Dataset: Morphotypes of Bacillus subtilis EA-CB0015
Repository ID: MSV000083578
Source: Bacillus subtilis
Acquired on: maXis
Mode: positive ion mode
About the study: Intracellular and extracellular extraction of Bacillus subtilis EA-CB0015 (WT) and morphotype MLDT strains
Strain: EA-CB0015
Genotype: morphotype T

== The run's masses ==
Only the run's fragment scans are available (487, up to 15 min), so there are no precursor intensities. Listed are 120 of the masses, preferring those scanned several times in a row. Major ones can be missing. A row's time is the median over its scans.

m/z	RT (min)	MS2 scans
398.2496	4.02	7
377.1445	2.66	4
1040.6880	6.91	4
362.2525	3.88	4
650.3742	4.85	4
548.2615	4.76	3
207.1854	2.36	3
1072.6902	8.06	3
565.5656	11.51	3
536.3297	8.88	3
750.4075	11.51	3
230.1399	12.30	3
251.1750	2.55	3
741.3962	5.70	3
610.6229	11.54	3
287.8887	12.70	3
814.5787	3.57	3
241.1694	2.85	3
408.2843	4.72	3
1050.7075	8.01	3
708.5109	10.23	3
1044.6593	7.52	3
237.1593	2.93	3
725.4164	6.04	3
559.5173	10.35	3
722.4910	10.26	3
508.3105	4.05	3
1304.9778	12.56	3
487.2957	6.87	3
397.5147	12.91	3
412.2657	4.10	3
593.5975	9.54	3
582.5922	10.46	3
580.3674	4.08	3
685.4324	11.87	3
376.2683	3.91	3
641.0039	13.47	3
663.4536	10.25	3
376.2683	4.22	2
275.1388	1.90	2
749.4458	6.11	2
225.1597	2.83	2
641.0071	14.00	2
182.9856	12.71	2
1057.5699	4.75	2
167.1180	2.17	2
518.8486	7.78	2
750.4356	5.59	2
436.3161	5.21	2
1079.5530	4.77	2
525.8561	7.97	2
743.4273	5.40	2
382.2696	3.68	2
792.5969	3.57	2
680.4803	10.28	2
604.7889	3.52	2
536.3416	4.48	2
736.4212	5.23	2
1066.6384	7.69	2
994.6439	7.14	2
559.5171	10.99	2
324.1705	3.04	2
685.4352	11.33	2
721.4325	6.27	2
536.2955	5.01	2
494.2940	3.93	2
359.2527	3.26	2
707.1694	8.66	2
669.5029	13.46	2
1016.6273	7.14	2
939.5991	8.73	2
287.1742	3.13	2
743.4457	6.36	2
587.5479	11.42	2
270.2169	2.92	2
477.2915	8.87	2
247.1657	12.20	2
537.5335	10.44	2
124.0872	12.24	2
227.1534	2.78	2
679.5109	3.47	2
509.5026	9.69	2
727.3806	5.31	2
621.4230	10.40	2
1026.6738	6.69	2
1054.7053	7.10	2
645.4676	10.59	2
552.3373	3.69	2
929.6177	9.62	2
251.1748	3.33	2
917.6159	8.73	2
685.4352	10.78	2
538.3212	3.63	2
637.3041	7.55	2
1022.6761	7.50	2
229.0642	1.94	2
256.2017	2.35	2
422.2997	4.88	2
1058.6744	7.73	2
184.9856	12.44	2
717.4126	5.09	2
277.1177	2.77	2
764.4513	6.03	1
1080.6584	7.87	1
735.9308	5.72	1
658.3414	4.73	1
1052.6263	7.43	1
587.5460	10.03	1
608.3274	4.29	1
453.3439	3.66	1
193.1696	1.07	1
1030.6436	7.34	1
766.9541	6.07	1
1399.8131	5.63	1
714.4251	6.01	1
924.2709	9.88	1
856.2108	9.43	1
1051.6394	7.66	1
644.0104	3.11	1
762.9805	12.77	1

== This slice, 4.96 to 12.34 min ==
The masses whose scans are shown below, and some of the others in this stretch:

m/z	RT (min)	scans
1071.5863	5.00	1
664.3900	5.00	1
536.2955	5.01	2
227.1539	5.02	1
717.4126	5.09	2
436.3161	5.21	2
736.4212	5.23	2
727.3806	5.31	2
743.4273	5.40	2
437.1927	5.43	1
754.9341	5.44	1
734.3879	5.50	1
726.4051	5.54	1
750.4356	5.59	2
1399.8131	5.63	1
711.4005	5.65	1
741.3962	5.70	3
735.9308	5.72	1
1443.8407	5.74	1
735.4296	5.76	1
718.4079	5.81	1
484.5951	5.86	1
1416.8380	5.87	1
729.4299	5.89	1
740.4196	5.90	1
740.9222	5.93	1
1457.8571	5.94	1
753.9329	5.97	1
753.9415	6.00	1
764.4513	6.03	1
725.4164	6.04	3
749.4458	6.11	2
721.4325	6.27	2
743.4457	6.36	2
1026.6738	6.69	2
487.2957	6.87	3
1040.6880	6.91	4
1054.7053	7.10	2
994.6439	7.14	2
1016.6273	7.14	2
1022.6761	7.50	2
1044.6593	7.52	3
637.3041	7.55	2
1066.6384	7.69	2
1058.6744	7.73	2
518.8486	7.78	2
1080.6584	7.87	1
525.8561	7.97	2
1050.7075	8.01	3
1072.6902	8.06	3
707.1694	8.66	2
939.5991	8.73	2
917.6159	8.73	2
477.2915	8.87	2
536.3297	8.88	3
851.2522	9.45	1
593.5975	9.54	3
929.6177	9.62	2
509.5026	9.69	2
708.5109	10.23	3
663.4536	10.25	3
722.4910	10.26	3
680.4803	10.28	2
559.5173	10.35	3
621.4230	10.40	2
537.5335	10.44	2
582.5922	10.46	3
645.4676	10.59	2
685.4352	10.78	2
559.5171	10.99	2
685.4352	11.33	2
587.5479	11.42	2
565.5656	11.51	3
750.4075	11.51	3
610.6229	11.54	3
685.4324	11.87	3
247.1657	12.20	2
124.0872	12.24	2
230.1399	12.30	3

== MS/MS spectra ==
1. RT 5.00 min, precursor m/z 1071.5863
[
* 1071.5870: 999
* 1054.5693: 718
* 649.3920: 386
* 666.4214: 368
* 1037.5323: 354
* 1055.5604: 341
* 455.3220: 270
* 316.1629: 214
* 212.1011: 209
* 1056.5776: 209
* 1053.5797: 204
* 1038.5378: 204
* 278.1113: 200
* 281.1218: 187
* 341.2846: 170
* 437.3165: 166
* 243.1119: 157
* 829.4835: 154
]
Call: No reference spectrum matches. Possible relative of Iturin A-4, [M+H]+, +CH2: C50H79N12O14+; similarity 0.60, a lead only. Formula: undetermined. Neutral losses: NH3 to 1054.5693, H2O to 1053.5797.

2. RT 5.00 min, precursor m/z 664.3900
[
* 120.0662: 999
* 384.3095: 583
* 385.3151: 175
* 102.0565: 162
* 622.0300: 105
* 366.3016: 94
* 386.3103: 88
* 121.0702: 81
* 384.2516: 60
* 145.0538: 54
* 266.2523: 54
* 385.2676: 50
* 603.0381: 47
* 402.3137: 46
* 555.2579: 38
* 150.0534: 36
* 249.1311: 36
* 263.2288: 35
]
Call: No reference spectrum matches. Formula: undetermined. Low-mass fragments fit 120.0662 C4H10NO3+, 102.0565 C4H8NO2+.

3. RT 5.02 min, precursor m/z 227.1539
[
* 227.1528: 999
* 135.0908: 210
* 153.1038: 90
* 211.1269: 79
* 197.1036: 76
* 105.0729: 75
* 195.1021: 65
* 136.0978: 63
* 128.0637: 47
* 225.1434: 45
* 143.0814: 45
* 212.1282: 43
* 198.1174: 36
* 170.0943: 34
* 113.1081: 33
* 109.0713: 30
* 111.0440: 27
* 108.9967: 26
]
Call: C15H19N2+; most likely C15H18N2 as [M+H]+. No structure assigned.

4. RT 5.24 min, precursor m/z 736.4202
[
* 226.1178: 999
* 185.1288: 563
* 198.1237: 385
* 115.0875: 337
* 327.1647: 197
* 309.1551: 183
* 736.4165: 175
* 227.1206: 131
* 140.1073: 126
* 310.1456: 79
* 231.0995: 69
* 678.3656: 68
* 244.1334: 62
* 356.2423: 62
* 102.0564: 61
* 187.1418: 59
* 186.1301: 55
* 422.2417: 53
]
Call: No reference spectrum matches. Formula: undetermined. Low-mass fragments fit 115.0875 C5H11N2O+, 102.0564 C4H8NO2+.

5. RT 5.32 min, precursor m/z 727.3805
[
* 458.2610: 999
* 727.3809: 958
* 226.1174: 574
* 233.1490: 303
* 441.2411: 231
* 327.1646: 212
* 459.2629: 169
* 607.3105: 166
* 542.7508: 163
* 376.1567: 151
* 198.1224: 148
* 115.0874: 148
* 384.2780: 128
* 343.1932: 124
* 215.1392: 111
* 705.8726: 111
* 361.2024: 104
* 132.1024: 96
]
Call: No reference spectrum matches. Formula: undetermined. Low-mass fragments fit 115.0874 C5H11N2O+.

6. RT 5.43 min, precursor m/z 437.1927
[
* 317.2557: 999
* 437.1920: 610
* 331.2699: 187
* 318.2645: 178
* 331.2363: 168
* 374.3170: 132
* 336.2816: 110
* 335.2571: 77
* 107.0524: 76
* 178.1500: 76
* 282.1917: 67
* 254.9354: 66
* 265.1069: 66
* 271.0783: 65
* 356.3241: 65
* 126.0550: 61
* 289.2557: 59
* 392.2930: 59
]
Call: Ion formula probably C24H30NaO6+. Another ion of the same compound would help confirm this. Some main peaks are unassigned, so the spectrum may be mixed.

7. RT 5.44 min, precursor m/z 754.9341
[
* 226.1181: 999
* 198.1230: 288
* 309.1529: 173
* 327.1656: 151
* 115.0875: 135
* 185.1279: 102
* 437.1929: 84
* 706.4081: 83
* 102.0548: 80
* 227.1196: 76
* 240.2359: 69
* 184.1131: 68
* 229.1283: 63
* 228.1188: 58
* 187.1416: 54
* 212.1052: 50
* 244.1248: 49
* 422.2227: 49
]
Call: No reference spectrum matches. Formula: undetermined. Low-mass fragments fit 115.0875 C5H11N2O+, 102.0548 C4H8NO2+.

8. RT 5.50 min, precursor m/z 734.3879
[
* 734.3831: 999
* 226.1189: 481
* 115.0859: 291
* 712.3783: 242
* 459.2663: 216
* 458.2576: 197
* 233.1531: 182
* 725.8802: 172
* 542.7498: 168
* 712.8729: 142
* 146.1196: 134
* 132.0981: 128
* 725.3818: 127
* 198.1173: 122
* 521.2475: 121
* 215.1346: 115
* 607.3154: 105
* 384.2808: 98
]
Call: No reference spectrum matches. Formula: undetermined. Low-mass fragments fit 115.0859 C5H11N2O+.

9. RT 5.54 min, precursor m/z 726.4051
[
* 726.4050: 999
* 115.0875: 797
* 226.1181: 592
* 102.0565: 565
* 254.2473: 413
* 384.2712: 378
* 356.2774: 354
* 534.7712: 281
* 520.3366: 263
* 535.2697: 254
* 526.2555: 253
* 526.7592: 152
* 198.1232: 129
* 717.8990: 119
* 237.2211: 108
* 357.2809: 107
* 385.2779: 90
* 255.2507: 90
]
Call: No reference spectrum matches. Formula: undetermined. Low-mass fragments fit 115.0875 C5H11N2O+, 102.0565 C4H8NO2+.

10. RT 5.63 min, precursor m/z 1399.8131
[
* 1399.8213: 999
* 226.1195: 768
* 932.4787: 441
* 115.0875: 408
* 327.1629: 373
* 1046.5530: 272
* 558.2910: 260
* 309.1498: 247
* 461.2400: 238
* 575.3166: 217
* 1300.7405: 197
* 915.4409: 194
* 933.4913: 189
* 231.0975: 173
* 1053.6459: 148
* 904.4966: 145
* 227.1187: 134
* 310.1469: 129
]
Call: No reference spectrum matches. Formula: undetermined. Low-mass fragments fit 115.0875 C5H11N2O+.

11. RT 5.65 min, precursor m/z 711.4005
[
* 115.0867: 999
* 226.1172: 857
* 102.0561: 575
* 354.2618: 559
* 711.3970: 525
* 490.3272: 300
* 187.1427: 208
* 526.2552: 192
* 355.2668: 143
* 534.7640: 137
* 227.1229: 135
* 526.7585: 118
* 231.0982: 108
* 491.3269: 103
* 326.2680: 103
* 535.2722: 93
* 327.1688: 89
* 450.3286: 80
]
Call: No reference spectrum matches. Formula: undetermined. Low-mass fragments fit 115.0867 C5H11N2O+, 102.0561 C4H8NO2+.

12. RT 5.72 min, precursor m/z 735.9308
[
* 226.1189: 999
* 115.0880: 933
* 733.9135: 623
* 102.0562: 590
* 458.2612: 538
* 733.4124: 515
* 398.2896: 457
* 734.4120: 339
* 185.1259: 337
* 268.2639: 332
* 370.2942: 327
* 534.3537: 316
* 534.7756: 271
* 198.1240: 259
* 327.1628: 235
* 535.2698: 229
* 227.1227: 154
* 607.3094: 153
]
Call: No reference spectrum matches. Formula: undetermined. Low-mass fragments fit 115.0880 C5H11N2O+, 102.0562 C4H8NO2+.

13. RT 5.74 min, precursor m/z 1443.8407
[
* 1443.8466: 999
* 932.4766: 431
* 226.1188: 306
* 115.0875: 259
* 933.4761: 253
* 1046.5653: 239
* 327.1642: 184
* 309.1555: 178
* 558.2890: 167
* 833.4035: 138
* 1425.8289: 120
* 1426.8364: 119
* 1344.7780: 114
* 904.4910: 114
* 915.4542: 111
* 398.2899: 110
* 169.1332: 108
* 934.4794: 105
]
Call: Tentatively Lyngbyacyclamide A, CCCCCCCC1CC(=O)NC(C(C)C)C(=O)NC(C(O)C(C)C)C(=O)NC(CCO)C(=O)NC(CC(C)C)C(=O)NC(CCC(N)=O)C(=O)N(C)C(C(C)CC)C(=O)NC(C(O)C(N)=O)C(=O)NC(C(C)O)C(=O)N2CCCC2C(=O)NC(Cc2ccccc2)C(=O)NC(C(C)O)C(=O)N1 or a related isomer (C69H114N14O19, [M+H]+).
Annotated peaks:
  m/z 115.0875 C5H11N2O+
  m/z 169.1332 C9H17N2O+
  m/z 226.1188 C10H16N3O3+
  m/z 1425.8289 C69H113N14O18+
  m/z 1443.8466 C69H115N14O19+ (precursor)

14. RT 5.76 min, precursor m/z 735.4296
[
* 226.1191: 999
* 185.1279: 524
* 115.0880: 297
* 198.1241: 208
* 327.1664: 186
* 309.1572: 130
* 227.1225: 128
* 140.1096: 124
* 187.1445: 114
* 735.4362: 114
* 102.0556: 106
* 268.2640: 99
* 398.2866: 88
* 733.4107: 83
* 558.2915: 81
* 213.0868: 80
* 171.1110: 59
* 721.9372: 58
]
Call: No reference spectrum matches. Formula: undetermined. Low-mass fragments fit 115.0880 C5H11N2O+, 102.0556 C4H8NO2+.

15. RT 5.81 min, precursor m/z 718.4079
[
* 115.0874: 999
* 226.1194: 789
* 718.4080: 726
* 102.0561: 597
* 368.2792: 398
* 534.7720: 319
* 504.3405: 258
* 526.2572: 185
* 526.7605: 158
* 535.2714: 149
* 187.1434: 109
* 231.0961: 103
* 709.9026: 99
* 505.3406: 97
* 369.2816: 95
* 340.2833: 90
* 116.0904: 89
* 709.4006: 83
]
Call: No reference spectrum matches. Formula: undetermined. Low-mass fragments fit 115.0874 C5H11N2O+, 102.0561 C4H8NO2+.

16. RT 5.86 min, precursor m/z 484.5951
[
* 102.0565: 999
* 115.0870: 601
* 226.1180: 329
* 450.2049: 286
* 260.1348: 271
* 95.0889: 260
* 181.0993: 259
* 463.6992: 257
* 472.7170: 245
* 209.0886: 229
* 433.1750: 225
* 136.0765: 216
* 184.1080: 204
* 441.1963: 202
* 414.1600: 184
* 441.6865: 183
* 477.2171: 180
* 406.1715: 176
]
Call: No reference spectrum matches. Formula: undetermined. Low-mass fragments fit 115.0870 C5H11N2O+, 102.0565 C4H8NO2+.

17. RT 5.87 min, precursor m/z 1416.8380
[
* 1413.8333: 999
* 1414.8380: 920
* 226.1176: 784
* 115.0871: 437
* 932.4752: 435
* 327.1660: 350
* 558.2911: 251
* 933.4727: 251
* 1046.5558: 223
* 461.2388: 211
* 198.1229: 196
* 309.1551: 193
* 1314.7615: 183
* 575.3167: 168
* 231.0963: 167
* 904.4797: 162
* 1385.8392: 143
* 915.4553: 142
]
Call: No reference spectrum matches. Formula: undetermined. Low-mass fragments fit 115.0871 C5H11N2O+.

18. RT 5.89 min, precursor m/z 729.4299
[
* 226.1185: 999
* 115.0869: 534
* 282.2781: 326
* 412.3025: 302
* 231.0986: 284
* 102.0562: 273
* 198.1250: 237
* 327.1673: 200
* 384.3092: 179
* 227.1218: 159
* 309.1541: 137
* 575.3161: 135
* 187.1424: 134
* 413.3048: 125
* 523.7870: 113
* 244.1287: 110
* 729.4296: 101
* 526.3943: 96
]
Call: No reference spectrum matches. Formula: undetermined. Low-mass fragments fit 115.0869 C5H11N2O+, 102.0562 C4H8NO2+.

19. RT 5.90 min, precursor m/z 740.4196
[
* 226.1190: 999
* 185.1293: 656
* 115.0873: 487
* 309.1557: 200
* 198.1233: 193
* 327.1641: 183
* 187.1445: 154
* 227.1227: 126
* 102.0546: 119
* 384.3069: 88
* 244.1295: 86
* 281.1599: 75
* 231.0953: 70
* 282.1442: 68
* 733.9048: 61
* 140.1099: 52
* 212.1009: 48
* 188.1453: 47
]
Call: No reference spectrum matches. Formula: undetermined. Low-mass fragments fit 115.0873 C5H11N2O+, 102.0546 C4H8NO2+.

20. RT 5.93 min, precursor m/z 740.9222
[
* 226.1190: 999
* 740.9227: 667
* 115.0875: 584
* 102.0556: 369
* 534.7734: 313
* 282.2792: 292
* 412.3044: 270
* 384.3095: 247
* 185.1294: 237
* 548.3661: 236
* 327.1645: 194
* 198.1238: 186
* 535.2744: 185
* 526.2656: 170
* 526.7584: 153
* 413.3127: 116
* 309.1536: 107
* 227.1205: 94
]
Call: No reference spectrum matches. Formula: undetermined. Low-mass fragments fit 115.0875 C5H11N2O+, 102.0556 C4H8NO2+.

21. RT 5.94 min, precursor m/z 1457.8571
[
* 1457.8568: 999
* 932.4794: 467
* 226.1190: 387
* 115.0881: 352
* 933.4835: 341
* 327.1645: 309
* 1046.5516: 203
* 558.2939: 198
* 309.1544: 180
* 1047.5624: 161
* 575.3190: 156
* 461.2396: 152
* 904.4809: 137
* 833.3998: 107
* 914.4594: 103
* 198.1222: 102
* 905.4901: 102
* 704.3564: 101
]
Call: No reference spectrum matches. Formula: undetermined. Low-mass fragments fit 115.0881 C5H11N2O+.

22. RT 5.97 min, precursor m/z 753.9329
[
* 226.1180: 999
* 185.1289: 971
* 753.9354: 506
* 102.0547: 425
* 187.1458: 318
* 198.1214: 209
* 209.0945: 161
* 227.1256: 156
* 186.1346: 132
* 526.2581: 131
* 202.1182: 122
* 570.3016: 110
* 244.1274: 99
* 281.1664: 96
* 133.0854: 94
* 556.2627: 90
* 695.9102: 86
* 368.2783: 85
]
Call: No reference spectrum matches. Formula: undetermined. Low-mass fragments fit 102.0547 C4H8NO2+.

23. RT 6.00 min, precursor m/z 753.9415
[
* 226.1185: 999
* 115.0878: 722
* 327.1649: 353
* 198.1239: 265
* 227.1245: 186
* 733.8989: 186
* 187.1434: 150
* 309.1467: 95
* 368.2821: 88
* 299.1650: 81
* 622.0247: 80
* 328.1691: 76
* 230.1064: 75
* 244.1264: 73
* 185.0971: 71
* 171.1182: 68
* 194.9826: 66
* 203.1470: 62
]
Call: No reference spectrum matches. Formula: undetermined. Low-mass fragments fit 171.1182 C13H15+, 115.0878 C5H11N2O+.

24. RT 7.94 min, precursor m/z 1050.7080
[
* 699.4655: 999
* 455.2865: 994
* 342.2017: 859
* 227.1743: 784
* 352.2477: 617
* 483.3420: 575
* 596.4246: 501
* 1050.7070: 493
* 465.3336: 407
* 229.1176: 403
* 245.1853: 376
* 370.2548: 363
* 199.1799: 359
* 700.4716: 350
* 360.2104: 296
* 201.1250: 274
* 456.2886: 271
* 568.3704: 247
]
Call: C54H96N7O13+; most likely C54H95N7O13 as [M+H]+. No structure assigned.
Annotated peaks:
  m/z 201.1250 C9H17N2O3+
  m/z 1050.7070 C54H96N7O13+ (precursor)

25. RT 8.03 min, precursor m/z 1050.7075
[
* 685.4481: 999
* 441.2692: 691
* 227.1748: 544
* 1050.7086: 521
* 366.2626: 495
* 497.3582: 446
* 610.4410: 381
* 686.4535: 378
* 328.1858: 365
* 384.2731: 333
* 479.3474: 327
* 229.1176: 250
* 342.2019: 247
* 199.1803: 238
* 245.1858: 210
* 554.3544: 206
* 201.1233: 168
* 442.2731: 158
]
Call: [M+H]+ of C54H95N7O13: Surfactin D, CC(C)CCCCCCCCCCC1CC(=O)NC(CCC(=O)O)C(=O)NC(CC(C)C)C(=O)NC(CC(C)C)C(=O)NC(C(C)C)C(=O)NC(CC(=O)O)C(=O)NC(CC(C)C)C(=O)NC(CC(C)C)C(=O)O1, or an isomer much like it. Class: Peptidomimetics.
Annotated peaks:
  m/z 199.1803 C11H23N2O+
  m/z 201.1233 C9H17N2O3+
  m/z 245.1858 C12H25N2O3+
  m/z 1050.7086 C54H96N7O13+ (precursor)
Possible structures for C54H95N7O13 [M+H]+ (probability):
  0.05 Surfactin D, CC(C)CCCCCCCCCCC1CC(=O)NC(CCC(=O)O)C(=O)NC(CC(C)C)C(=O)NC(CC(C)C)C(=O)NC(C(C)C)C(=O)NC(CC(=O)O)C(=O)NC(CC(C)C)C(=O)NC(CC(C)C)C(=O)O1
  0.04 CCCCCCCCCCCCCC1CC(=O)NC(CCC(=O)O)C(=O)NC(CC(C)C)C(=O)NC(CC(C)C)C(=O)NC(C(C)C)C(=O)NC(CC(=O)O)C(=O)NC(CC(C)C)C(=O)NC(CC(C)C)C(=O)O1 (in silico)
  0.04 CCCC1NC(=O)C(CCC(=O)O)NC(=O)CC(CCCCCCCCCCCC(C)C)OC(=O)C(C(C)C)NC(=O)C(CC(C)C)NC(=O)C(CC(=O)O)NC(=O)C(CC(C)C)NC(=O)C(CC(C)C)NC1=O
  0.87 not listed

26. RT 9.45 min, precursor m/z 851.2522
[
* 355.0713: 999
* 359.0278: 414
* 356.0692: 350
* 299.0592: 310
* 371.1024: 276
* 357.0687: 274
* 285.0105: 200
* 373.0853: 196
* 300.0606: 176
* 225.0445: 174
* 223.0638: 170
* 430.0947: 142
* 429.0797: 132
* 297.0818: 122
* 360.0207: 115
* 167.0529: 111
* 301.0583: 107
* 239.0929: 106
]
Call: Reads as siloxane background ion.

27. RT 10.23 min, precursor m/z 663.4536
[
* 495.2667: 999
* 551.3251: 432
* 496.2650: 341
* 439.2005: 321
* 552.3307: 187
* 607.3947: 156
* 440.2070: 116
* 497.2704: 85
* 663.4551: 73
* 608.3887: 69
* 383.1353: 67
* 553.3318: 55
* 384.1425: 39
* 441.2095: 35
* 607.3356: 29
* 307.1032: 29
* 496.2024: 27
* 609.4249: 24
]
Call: Putatively Tris(2,4-di-tert-butylphenyl)phosphate (C42H63O4P, [M+H]+): CC(C)(C)c1ccc(OP(=O)(Oc2ccc(C(C)(C)C)cc2C(C)(C)C)Oc2ccc(C(C)(C)C)cc2C(C)(C)C)c(C(C)(C)C)c1.
Annotated peaks:
  m/z 439.2005 C26H32O4P+
  m/z 495.2667 C30H40O4P+
  m/z 551.3251 C34H48O4P+
  m/z 607.3947 C38H56O4P+
  m/z 663.4551 C42H64O4P+ (precursor)

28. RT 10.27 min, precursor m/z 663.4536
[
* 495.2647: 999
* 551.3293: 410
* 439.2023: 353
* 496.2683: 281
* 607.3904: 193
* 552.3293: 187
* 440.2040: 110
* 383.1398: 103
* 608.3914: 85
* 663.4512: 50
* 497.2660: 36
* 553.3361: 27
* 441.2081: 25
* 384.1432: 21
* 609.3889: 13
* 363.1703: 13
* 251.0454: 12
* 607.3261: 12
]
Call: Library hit: Tris(2,4-di-tert-butylphenyl)phosphate; C42H63O4P; [M+H]+; CC(C)(C)c1ccc(OP(=O)(Oc2ccc(C(C)(C)C)cc2C(C)(C)C)Oc2ccc(C(C)(C)C)cc2C(C)(C)C)c(C(C)(C)C)c1. Belongs to Organic acids and derivatives / Organic phosphoric acids and derivatives.
Annotated peaks:
  m/z 383.1398 C22H24O4P+
  m/z 439.2023 C26H32O4P+
  m/z 495.2647 C30H40O4P+
  m/z 551.3293 C34H48O4P+
  m/z 607.3904 C38H56O4P+
  m/z 663.4512 C42H64O4P+ (precursor)

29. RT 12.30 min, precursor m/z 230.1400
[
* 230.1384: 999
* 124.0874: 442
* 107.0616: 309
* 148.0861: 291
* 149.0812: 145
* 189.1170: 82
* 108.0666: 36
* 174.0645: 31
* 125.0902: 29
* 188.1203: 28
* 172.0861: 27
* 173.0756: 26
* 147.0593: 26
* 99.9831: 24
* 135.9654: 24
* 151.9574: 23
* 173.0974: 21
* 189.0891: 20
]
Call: Ion formula C12H16N5+; adduct and structure open. Class: Diazines.
Annotated peaks:
  m/z 107.0616 C6H7N2+
  m/z 124.0874 C6H10N3+
  m/z 148.0861 C8H10N3+
  m/z 149.0812 C7H9N4+
  m/z 172.0861 C10H10N3+
  m/z 188.1203 C11H14N3+
  m/z 230.1384 C12H16N5+ (precursor)

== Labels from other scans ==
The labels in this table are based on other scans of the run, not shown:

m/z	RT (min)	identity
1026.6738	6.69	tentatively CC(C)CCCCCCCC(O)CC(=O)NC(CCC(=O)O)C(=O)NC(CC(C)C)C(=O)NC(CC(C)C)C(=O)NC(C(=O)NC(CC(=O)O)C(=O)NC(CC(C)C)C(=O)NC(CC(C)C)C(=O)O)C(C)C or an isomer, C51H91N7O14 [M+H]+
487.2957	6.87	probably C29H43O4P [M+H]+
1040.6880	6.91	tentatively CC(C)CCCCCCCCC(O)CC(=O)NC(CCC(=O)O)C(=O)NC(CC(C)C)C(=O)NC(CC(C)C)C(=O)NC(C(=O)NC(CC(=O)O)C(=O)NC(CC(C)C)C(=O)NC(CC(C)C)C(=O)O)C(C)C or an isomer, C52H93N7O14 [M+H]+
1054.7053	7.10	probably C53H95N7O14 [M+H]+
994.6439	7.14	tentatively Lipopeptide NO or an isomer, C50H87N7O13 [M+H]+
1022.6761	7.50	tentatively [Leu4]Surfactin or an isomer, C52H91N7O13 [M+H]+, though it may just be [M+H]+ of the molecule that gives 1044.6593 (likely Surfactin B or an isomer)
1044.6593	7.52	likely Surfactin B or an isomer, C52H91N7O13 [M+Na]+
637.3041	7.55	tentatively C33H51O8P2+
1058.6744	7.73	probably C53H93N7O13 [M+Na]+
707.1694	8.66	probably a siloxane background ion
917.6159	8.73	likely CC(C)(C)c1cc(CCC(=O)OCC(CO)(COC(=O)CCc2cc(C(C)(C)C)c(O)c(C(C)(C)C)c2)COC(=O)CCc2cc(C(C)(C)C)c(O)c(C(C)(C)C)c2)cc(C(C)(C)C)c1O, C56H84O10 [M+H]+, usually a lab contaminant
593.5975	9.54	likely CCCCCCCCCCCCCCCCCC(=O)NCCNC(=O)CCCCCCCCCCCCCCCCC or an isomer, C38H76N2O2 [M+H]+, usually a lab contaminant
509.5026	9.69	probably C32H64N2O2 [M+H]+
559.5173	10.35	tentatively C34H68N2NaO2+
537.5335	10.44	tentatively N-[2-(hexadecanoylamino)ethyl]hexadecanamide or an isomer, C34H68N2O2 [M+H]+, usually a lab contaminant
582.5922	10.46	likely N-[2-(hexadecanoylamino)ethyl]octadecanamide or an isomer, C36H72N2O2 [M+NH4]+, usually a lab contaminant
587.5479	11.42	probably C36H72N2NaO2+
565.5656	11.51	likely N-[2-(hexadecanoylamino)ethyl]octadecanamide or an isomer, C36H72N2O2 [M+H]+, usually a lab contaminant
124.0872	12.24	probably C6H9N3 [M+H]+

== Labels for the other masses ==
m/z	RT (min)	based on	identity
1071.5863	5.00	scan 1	unassigned
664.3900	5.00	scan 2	unassigned
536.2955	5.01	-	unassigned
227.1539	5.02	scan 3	probably C15H18N2 [M+H]+
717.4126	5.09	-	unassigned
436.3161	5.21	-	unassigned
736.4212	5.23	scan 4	unassigned
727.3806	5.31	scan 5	unassigned
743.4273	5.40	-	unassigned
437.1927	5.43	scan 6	tentatively C24H30NaO6+ (the spectrum may be mixed)
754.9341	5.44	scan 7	unassigned
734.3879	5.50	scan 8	unassigned
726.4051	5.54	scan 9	unassigned
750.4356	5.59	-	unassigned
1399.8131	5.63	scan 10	unassigned
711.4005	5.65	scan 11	unassigned
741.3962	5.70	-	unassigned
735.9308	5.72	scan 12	unassigned
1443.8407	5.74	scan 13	tentatively Lyngbyacyclamide A or an isomer, C69H114N14O19 [M+H]+
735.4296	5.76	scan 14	unassigned
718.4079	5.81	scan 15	unassigned
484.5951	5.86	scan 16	unassigned
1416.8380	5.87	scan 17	unassigned
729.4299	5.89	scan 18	unassigned
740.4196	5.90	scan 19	unassigned
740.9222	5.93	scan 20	unassigned
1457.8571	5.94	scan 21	unassigned
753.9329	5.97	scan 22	unassigned
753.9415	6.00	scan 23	unassigned
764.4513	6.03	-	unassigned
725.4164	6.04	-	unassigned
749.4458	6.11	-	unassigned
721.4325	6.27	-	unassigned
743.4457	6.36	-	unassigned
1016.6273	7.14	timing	probably [M+Na]+ of the molecule that gives 994.6439 (tentatively Lipopeptide NO or an isomer)
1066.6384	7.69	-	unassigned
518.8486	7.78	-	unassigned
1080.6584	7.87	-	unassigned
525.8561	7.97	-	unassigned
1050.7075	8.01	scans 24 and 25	Surfactin D or an isomer, C54H95N7O13 [M+H]+
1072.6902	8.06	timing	probably [M+Na]+ of the molecule that gives 1050.7075 (Surfactin D or an isomer)
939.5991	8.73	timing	probably [M+Na]+ of the molecule that gives 917.6159 (C56H84O10), usually a lab contaminant
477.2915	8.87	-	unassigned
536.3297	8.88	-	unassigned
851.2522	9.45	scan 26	probably a siloxane background ion
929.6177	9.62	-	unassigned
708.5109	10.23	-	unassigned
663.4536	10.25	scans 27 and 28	putatively Tris(2,4-di-tert-butylphenyl)phosphate, C42H63O4P [M+H]+, usually a lab contaminant
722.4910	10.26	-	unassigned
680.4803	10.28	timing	probably [M+NH4]+ of the molecule that gives 663.4536 (putatively Tris(2,4-di-tert-butylphenyl)phosphate), usually a lab contaminant
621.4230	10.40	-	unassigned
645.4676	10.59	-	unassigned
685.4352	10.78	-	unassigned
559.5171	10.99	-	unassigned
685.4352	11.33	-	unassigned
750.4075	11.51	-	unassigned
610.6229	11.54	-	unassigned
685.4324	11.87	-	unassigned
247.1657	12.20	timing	probably [2M+H]+ of the molecule that gives 124.0872 (C6H9N3)
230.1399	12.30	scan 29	C12H16N5+

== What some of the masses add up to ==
- At 7.14 min, 2 masses probably come from one molecule, tentatively Lipopeptide NO or an isomer (C50H87N7O13): 994.6439 [M+H]+ and 1016.6273 [M+Na]+.
- At 8.01 min, 2 masses probably come from one molecule, Surfactin D or an isomer (C54H95N7O13): 1050.7075 [M+H]+ and 1072.6902 [M+Na]+.
- At 8.73 min, 2 masses probably come from one molecule, likely CC(C)(C)c1cc(CCC(=O)OCC(CO)(COC(=O)CCc2cc(C(C)(C)C)c(O)c(C(C)(C)C)c2)COC(=O)CCc2cc(C(C)(C)C)c(O)c(C(C)(C)C)c2)cc(C(C)(C)C)c1O (C56H84O10), usually a lab contaminant: 917.6159 [M+H]+ and 939.5991 [M+Na]+.
- At 10.25 min, 2 masses probably come from one molecule, putatively Tris(2,4-di-tert-butylphenyl)phosphate (C42H63O4P), usually a lab contaminant: 663.4536 [M+H]+ and 680.4803 [M+NH4]+.
- At 12.24 min, 2 masses probably come from one molecule, C6H9N3: 124.0872 [M+H]+ and 247.1657 [2M+H]+.